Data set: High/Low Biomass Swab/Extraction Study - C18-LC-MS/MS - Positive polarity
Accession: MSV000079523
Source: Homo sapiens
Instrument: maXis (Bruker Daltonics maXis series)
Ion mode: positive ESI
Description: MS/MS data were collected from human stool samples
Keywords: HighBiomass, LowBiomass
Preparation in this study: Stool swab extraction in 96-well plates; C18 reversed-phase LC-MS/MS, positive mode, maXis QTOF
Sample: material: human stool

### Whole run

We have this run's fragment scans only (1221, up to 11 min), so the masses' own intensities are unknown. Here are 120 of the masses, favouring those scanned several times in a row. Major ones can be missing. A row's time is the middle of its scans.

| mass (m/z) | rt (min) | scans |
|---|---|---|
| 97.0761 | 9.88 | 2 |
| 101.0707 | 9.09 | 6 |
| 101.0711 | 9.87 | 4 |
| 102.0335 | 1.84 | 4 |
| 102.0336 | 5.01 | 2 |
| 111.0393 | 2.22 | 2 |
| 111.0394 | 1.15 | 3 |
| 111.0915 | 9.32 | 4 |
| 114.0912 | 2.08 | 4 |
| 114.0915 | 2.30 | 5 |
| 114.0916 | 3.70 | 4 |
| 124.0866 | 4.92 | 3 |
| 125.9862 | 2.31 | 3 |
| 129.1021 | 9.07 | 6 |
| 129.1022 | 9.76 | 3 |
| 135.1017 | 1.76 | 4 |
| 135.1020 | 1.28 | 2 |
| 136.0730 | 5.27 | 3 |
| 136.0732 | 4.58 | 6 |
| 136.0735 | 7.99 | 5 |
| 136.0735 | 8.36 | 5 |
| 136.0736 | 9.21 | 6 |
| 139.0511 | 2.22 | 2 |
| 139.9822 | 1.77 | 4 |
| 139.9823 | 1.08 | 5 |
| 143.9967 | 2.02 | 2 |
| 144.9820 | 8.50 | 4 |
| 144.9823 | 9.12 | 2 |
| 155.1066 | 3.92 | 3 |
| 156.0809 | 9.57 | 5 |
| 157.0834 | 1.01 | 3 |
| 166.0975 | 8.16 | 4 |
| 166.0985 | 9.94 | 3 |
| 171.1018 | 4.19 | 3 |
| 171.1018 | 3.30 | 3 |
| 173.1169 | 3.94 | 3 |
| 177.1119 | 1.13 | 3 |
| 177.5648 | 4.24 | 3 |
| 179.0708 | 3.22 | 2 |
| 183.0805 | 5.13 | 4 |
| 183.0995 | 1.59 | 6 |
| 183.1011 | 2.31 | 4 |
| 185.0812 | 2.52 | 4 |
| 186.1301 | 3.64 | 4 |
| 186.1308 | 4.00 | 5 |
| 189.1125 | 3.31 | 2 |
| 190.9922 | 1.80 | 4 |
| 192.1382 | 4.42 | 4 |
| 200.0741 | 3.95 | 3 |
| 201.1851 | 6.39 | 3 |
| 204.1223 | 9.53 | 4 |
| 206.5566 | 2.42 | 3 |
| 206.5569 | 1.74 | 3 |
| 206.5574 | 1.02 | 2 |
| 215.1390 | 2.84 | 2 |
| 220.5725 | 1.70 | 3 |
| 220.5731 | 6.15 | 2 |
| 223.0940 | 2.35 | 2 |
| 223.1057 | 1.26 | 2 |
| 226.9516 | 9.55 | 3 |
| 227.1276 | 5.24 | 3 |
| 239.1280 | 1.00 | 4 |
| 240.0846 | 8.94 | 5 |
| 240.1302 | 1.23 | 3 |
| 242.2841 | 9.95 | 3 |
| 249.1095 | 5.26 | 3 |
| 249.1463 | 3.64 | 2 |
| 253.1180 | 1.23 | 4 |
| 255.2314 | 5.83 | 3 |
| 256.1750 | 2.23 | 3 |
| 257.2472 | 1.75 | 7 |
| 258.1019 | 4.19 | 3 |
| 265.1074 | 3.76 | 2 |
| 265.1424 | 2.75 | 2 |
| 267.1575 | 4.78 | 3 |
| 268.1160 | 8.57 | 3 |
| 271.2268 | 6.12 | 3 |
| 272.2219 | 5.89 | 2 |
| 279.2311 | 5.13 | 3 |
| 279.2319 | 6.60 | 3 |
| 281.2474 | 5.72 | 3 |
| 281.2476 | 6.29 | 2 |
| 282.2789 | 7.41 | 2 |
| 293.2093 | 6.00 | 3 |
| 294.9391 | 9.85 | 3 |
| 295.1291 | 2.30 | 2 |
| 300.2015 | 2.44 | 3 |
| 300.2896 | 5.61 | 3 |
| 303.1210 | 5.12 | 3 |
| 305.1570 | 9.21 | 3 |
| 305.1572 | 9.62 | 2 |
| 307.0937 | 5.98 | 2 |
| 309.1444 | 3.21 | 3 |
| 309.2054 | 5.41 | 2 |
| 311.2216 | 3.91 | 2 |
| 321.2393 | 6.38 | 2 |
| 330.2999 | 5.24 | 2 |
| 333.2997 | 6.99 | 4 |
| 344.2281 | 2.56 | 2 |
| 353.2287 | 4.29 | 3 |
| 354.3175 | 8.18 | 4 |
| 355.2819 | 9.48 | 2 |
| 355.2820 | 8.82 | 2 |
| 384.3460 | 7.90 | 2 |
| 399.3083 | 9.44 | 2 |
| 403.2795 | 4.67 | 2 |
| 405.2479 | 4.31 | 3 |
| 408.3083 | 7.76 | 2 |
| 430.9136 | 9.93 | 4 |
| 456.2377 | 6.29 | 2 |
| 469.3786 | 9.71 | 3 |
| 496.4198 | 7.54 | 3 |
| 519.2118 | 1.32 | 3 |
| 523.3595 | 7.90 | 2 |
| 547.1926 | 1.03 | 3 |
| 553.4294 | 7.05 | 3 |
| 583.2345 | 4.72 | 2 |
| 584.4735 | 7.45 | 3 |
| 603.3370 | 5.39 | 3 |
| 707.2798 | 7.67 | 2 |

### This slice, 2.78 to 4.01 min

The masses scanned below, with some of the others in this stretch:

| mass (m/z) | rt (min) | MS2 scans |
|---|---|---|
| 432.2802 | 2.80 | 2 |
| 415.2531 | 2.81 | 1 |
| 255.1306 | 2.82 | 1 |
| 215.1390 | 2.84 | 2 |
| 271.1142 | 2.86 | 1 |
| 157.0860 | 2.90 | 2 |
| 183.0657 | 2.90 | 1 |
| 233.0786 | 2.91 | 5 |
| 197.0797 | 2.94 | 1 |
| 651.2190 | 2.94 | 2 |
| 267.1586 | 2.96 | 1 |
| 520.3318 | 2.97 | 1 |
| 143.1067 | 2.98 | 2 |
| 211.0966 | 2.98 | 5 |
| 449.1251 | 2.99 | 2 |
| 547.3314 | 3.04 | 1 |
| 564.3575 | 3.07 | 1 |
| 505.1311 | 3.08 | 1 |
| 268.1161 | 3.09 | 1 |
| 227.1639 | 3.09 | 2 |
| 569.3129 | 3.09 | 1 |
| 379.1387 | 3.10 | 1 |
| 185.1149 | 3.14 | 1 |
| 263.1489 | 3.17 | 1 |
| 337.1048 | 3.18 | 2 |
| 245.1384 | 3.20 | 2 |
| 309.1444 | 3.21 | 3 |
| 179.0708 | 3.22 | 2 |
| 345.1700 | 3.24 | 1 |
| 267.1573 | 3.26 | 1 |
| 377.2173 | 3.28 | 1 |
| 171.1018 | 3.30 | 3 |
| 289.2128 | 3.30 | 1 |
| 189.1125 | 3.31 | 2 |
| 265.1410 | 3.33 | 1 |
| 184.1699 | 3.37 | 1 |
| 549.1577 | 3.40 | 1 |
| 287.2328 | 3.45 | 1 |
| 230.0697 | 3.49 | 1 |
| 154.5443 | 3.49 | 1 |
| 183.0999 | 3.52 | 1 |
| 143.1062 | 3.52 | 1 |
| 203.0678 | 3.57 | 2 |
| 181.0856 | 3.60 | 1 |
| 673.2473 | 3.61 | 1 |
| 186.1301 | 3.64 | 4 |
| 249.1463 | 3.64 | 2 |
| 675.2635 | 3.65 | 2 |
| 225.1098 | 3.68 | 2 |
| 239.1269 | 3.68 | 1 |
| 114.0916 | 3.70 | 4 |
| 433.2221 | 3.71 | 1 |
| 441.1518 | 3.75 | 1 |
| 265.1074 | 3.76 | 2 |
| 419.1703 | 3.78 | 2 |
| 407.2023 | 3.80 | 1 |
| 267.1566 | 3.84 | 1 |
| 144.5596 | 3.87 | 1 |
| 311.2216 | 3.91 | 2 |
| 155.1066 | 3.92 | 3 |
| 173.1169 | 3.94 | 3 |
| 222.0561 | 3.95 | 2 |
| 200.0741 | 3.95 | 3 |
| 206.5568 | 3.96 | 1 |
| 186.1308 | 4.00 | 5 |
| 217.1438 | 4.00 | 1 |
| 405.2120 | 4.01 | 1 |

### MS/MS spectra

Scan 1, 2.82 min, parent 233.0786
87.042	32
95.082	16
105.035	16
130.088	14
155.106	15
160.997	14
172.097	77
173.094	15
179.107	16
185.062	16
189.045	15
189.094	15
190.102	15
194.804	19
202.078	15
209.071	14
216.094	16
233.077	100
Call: Ion formula probably C11H14NaO4+. This ion alone may not settle the call. Much of the strong signal is not assigned to this ion.

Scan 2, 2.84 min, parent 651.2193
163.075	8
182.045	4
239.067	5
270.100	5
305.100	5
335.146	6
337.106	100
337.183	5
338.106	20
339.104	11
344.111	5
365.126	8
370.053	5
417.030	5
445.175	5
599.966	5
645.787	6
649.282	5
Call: Ion formula probably C36H36NaO10+. This ion alone may not settle the call. Estimated probability 0.56.
Peak formulas, by exact mass: 445.175 C29H26NaO3+ | 365.126 C18H21O8+ | 239.067 C13H12NaO3+ | 163.075 C10H11O2+

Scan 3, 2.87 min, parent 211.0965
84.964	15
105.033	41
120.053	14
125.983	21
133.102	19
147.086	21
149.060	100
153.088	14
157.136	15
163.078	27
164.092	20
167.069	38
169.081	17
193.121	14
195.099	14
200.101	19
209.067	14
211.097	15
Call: The ion is C11H15O4+. Much of the strong signal is not assigned to this ion.

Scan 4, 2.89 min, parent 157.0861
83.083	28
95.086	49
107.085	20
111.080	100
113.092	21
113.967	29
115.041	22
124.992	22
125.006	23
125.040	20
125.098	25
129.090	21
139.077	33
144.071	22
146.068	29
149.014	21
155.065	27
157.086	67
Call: The ion is C8H13O3+. Much of the strong signal is not assigned to this ion.

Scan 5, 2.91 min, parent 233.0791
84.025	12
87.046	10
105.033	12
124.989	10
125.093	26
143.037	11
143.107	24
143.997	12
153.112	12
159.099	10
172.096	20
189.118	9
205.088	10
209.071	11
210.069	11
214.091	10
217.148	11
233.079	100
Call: Ion formula probably C11H14NaO4+. This ion alone may not settle the call.

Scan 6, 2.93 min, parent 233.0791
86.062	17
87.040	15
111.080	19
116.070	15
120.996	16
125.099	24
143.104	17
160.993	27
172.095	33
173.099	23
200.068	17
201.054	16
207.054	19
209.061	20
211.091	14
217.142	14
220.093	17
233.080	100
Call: Ion formula probably C11H14NaO4+. This ion alone may not settle the call. Much of the strong signal is not assigned to this ion.

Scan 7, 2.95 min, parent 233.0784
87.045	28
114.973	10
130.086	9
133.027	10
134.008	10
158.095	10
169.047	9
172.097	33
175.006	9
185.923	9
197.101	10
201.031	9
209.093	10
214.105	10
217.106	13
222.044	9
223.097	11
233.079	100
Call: Ion formula probably C11H14NaO4+. This ion alone may not settle the call.

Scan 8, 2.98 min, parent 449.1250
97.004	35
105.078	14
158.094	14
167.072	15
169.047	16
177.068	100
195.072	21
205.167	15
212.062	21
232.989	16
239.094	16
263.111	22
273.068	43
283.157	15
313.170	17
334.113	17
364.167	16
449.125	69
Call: Tentatively CCC1(COP(C)(=O)OCC2(CC)COP(C)(=O)OC2)COP(C)(=O)OC1 (C15H31O9P3, [M+H]+). A better scan would help confirm this. Estimated probability 0.50.
Peak formulas, by exact mass: 449.125 C15H32O9P3+ (precursor) | 313.170 C13H31O4P2+ | 283.157 C12H29O3P2+ | 273.068 C8H19O6P2+ | 263.111 C8H26O3P3+ | 239.094 C9H21O3P2+ | 177.068 C7H14O3P+ | 167.072 C9H11O3+ | 97.004 CH6O3P+
Ranked candidates for C15H31O9P3 [M+H]+: CCC1(COP(C)(=O)OCC2(CC)COP(C)(=O)OC2)COP(C)(=O)OC1 (50%) | other (50%)

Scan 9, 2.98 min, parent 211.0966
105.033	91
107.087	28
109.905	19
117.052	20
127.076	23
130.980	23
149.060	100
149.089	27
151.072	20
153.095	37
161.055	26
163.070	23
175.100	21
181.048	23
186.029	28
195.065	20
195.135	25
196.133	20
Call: C11H15O4+; most likely C11H14O4 as [M+H]+. No structure assigned. Much of the strong signal is not assigned to this ion.

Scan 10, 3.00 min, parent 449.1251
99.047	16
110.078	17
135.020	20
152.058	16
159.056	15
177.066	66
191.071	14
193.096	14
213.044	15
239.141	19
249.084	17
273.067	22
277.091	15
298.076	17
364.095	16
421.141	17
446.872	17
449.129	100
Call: Ion formula probably C15H32O9P3+. A better scan would help confirm this. Estimated probability 0.77.
Peak formulas, by exact mass: 449.129 C15H32O9P3+ (precursor) | 277.091 C8H24O4P3+ | 273.067 C8H19O6P2+ | 239.141 C10H24O4P+ | 213.044 C6H15O4P2+ | 191.071 C11H11O3+ | 135.020 C4H8O3P+

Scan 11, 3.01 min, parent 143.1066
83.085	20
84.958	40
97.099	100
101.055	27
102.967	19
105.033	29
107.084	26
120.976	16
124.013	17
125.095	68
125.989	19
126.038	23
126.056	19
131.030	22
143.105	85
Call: Losses from the precursor: H2O to 125.095, C2H4O2 to 83.085. Fragments with one fitting formula: 83.085 C6H11+. No confident formula. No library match.

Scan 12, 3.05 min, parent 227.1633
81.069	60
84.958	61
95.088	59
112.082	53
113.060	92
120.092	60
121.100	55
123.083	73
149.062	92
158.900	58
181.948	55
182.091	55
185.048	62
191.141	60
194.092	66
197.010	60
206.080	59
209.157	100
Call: Ion formula probably C13H23O3+. A better scan would help confirm this. Much of the strong signal is not assigned to this ion.

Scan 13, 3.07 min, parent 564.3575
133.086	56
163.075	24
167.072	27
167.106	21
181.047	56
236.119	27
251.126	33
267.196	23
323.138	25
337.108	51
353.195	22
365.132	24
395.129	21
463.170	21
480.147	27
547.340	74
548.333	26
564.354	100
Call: Ion formula probably C24H54NO13+. A better scan would help confirm this. Much of the strong signal is not assigned to this ion.

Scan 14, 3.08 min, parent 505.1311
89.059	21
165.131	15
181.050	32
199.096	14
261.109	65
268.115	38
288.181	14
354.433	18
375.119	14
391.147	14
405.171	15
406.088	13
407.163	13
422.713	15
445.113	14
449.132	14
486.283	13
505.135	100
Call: Losses from the precursor: C2H4O2 to 445.113. Fragments with one fitting formula: 89.059 C4H9O2+. Ranked ion formulas (unconfirmed): C19H25N2O14+, score 0.09. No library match.

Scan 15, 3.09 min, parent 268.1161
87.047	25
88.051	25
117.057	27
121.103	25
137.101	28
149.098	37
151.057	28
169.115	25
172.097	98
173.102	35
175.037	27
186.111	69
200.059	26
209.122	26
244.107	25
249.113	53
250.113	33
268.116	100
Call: Ion formula probably C11H19NNaO5+. This ion alone may not settle the call.

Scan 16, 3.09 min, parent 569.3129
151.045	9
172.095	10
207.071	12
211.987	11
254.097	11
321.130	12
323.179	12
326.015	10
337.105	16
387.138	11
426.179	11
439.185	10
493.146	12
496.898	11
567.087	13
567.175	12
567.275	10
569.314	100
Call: Ion formula probably C24H50NaO13+. This ion alone may not settle the call. Much of the strong signal is not assigned to this ion.

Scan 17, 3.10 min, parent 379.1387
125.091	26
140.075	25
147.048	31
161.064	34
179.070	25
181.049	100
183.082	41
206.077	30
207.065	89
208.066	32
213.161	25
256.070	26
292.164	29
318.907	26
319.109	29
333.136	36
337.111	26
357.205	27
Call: Ion formula probably C19H23O8+. A better scan would help confirm this. Much of the strong signal is not assigned to this ion.

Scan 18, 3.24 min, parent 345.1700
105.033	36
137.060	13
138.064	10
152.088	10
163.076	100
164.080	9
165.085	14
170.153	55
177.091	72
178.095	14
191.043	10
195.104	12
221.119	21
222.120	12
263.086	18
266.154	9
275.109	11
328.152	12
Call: C20H25O5+; most likely C20H24O5 as [M+H]+. No structure assigned. Estimated probability 0.72.
Peak formulas, by exact mass: 275.109 C19H15O2+ | 221.119 C13H17O3+ | 177.091 C11H13O2+ | 163.076 C10H11O2+ | 137.060 C8H9O2+ | 105.033 C7H5O+

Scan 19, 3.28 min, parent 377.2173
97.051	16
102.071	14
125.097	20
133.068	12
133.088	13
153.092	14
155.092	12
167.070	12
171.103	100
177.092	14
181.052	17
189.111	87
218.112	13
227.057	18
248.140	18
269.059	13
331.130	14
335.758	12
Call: Ion formula probably C18H33O8+.

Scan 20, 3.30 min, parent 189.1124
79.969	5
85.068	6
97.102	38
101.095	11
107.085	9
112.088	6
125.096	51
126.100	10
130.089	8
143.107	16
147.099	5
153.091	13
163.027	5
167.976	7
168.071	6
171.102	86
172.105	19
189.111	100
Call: Formula C9H16O4, ion [M+H]+. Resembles Azelaic acid (O=C(O)CCCCCCCC(=O)O) but not peak for peak; possibly an isomer. In shorthand, FA 9:1;O2. Compound class: Lipids and lipid-like molecules / Fatty Acyls.
Peak formulas, by exact mass: 189.111 C9H17O4+ (precursor) | 171.102 C9H15O3+ (H2O lost) | 153.091 C9H13O2+ (2 H2O lost) | 143.107 C8H15O2+ (CH2O2 lost) | 125.096 C8H13O+ (CH2O2 + H2O lost) | 107.085 C8H11+ | 101.095 C6H13O+ (C3H4O3 lost) | 97.102 C7H13+ (C2H4O4 lost)

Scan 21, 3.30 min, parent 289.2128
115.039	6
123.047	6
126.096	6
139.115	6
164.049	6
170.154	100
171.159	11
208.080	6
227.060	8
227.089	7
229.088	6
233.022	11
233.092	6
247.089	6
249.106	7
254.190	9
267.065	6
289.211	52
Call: Fragments with one fitting formula: 115.039 C5H7O3+. No confident formula. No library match.

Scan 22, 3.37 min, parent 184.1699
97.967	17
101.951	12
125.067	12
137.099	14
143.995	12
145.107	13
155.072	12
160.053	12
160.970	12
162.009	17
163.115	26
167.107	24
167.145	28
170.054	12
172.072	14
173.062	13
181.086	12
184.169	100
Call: Ion formula probably C11H22NO+. Much of the strong signal is not assigned to this ion.

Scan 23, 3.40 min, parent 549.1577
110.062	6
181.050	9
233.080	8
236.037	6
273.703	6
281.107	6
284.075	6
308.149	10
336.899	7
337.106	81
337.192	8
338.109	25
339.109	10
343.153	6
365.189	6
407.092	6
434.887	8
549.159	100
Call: Ion formula probably C24H30NaO13+. This ion alone may not settle the call. Estimated probability 0.75.
Peak formulas, by exact mass: 549.159 C24H30NaO13+ (precursor) | 407.092 C17H20NaO10+ | 337.106 C18H18NaO5+ | 181.050 C9H9O4+

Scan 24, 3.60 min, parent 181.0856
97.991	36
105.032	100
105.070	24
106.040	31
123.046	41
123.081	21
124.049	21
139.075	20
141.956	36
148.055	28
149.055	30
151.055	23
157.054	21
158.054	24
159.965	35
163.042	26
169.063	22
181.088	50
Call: C10H13O3+; most likely C10H12O3 as [M+H]+. No structure assigned. Much of the strong signal is not assigned to this ion.

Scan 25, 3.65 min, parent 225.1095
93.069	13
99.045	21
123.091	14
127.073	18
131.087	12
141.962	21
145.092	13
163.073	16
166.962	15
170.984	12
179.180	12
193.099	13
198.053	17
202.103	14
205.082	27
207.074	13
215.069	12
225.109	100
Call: The ion is C10H18NaO4+. This ion alone may not settle the call.

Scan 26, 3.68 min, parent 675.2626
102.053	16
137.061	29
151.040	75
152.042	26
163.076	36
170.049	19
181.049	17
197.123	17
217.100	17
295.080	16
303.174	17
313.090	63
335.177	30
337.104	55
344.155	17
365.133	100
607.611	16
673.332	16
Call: C34H43O14+; most likely C34H42O14 as [M+H]+. No structure assigned. Estimated probability 0.92. Class: Lignan glycosides. A better scan would help confirm this.
Peak formulas, by exact mass: 335.177 C26H23+ | 313.090 C14H17O8+ | 303.174 C22H23O+ | 295.080 C14H15O7+ | 217.100 C17H13+ | 181.049 C9H9O4+ | 163.076 C10H11O2+ | 151.040 C8H7O3+ | 137.061 C8H9O2+
Ranked candidates for C34H42O14 [M+H]+: COc1cc(CC(CO)C(CO)Cc2ccc(OC3OC(COC(=O)c4ccc(O)c(OC)c4)C(O)C(O)C3O)c(OC)c2)ccc1O (44%) | other (56%)

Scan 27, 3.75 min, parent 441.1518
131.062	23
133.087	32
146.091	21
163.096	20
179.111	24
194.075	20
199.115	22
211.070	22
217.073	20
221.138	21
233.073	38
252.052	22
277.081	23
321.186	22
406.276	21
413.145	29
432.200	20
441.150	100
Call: The ion is C22H26NaO8+. This ion alone may not settle the call. Much of the strong signal is not assigned to this ion.

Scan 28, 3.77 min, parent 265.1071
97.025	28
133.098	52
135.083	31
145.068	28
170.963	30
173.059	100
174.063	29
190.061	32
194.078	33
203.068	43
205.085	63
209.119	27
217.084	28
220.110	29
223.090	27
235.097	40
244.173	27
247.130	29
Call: Ion formula probably C14H17O5+. Much of the strong signal is not assigned to this ion.

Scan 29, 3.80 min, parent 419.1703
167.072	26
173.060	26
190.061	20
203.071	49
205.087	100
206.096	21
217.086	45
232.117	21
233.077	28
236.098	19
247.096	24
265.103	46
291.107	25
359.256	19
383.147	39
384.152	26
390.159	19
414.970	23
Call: Tentatively syringaresinol, COc1cc(C2OCC3C(c4cc(OC)c(O)c(OC)c4)OCC23)cc(OC)c1O (C22H26O8, [M+H]+). Estimated probability 0.56. Class: Furanoid lignans.
Peak formulas, by exact mass: 383.147 C22H23O6+ (2 H2O lost) | 291.107 C12H19O8+ | 247.096 C14H15O4+ | 217.086 C13H13O3+ | 205.087 C12H13O3+ | 203.071 C12H11O3+ | 173.060 C11H9O2+ | 167.072 C9H11O3+
Ranked candidates for C22H26O8 [M+H]+: syringaresinol, COc1cc(C2OCC3C(c4cc(OC)c(O)c(OC)c4)OCC23)cc(OC)c1O (56%) | COc1cc(C2c3cc(OC)c(O)c(OC)c3C(O)C3(C)OC23C)cc(OC)c1O (3%) | other (41%)

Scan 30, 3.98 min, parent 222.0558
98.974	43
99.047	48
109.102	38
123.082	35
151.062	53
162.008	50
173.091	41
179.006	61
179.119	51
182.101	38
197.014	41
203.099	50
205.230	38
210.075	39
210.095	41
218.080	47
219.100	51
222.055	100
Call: Ion formula probably C9H13NNaO2S+. This ion alone may not settle the call. Much of the strong signal is not assigned to this ion.

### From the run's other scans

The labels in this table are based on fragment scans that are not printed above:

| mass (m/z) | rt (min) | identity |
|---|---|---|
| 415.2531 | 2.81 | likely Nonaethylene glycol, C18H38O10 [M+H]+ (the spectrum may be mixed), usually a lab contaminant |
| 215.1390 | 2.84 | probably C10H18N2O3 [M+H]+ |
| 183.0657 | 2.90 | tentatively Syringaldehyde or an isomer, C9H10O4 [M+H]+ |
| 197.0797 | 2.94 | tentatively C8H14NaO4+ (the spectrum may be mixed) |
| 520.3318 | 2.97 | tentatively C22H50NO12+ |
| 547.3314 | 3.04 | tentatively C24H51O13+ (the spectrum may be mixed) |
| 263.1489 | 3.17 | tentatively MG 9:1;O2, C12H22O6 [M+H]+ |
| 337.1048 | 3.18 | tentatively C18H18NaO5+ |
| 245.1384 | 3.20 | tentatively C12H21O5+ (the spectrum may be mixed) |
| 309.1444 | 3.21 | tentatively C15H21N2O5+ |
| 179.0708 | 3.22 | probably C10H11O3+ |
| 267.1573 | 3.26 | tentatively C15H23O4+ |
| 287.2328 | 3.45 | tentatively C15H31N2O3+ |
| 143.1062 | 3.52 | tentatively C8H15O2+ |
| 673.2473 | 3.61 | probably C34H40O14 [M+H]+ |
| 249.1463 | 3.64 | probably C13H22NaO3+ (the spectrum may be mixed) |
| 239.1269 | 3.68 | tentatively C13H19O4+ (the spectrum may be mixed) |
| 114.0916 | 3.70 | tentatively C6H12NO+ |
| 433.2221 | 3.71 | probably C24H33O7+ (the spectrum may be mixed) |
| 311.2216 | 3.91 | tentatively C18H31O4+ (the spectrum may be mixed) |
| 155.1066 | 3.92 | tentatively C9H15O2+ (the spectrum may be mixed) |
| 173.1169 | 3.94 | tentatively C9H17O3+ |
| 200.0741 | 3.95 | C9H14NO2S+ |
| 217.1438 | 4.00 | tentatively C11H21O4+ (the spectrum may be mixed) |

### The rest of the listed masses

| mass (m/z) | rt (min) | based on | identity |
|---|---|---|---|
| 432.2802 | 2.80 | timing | probably [M+NH4]+ of the molecule that gives 415.2531 (likely Nonaethylene glycol), usually a lab contaminant |
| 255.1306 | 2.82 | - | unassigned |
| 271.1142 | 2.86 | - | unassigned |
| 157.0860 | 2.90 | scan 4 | probably C8H13O3+ (the spectrum may be mixed) |
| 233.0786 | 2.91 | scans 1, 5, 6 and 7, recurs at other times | tentatively C11H14NaO4+ (the spectrum may be mixed) (perhaps background, or a peak's tail) |
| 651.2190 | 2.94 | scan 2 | tentatively C36H36NaO10+ |
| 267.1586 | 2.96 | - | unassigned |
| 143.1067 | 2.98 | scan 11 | unassigned |
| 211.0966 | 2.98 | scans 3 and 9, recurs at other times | probably C11H14O4 [M+H]+ (the spectrum may be mixed) (perhaps background, or a peak's tail) |
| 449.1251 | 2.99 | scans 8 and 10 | tentatively CCC1(COP(C)(=O)OCC2(CC)COP(C)(=O)OC2)COP(C)(=O)OC1, C15H31O9P3 [M+H]+, usually a lab contaminant |
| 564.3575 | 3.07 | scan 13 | tentatively C24H54NO13+ (the spectrum may be mixed) |
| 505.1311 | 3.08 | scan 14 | unassigned |
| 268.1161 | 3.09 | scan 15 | tentatively C11H19NNaO5+ |
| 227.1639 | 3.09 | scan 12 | tentatively C13H23O3+ (the spectrum may be mixed) |
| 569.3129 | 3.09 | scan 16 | tentatively C24H50NaO13+ (the spectrum may be mixed) |
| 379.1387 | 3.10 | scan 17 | tentatively C19H23O8+ (the spectrum may be mixed) |
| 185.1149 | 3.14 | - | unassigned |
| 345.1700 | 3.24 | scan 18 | probably C20H24O5 [M+H]+ |
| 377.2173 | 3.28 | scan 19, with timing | probably [2M+H]+ of the molecule that gives 189.1125 (tentatively Azelaic acid or an isomer) |
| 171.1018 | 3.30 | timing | probably [M+H-H2O]+ of the molecule that gives 189.1125 (tentatively Azelaic acid or an isomer) |
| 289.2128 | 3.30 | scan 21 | unassigned |
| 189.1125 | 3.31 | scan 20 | tentatively Azelaic acid or an isomer, C9H16O4 [M+H]+ |
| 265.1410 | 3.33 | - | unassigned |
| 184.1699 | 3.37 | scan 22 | tentatively C11H22NO+ (the spectrum may be mixed) |
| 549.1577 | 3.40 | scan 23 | tentatively C24H30NaO13+ |
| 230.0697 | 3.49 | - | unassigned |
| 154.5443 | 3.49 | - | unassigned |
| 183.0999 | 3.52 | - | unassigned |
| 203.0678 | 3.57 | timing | probably [M+Na]+ of the molecule that gives 181.0856 (C10H12O3) |
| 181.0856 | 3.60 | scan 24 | probably C10H12O3 [M+H]+ (the spectrum may be mixed) |
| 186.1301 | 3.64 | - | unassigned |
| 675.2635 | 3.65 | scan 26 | probably C34H42O14 [M+H]+ |
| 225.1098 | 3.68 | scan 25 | probably C10H18NaO4+ |
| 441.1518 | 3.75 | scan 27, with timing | probably [M+Na]+ of the molecule that gives 419.1703 (tentatively syringaresinol) |
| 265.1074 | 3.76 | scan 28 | tentatively C14H17O5+ (the spectrum may be mixed) |
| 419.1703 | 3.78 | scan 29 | tentatively syringaresinol, C22H26O8 [M+H]+ |
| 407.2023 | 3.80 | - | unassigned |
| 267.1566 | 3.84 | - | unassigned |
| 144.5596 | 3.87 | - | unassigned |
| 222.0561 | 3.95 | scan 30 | tentatively C9H13NNaO2S+ (the spectrum may be mixed) |
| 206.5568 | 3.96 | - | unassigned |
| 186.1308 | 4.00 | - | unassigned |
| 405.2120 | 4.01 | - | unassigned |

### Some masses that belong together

- At 2.81 min, 2 masses probably come from one molecule, likely Nonaethylene glycol (C18H38O10), usually a lab contaminant: 415.2531 [M+H]+ and 432.2802 [M+NH4]+.
- At 3.31 min, 3 masses probably come from one molecule, tentatively Azelaic acid or an isomer (C9H16O4): 189.1125 [M+H]+, 171.1018 [M+H-H2O]+ and 377.2173 [2M+H]+.
- At 3.60 min, 2 masses probably come from one molecule, C10H12O3: 181.0856 [M+H]+ and 203.0678 [M+Na]+.
- At 3.78 min, 2 masses probably come from one molecule, tentatively syringaresinol (C22H26O8): 419.1703 [M+H]+ and 441.1518 [M+Na]+.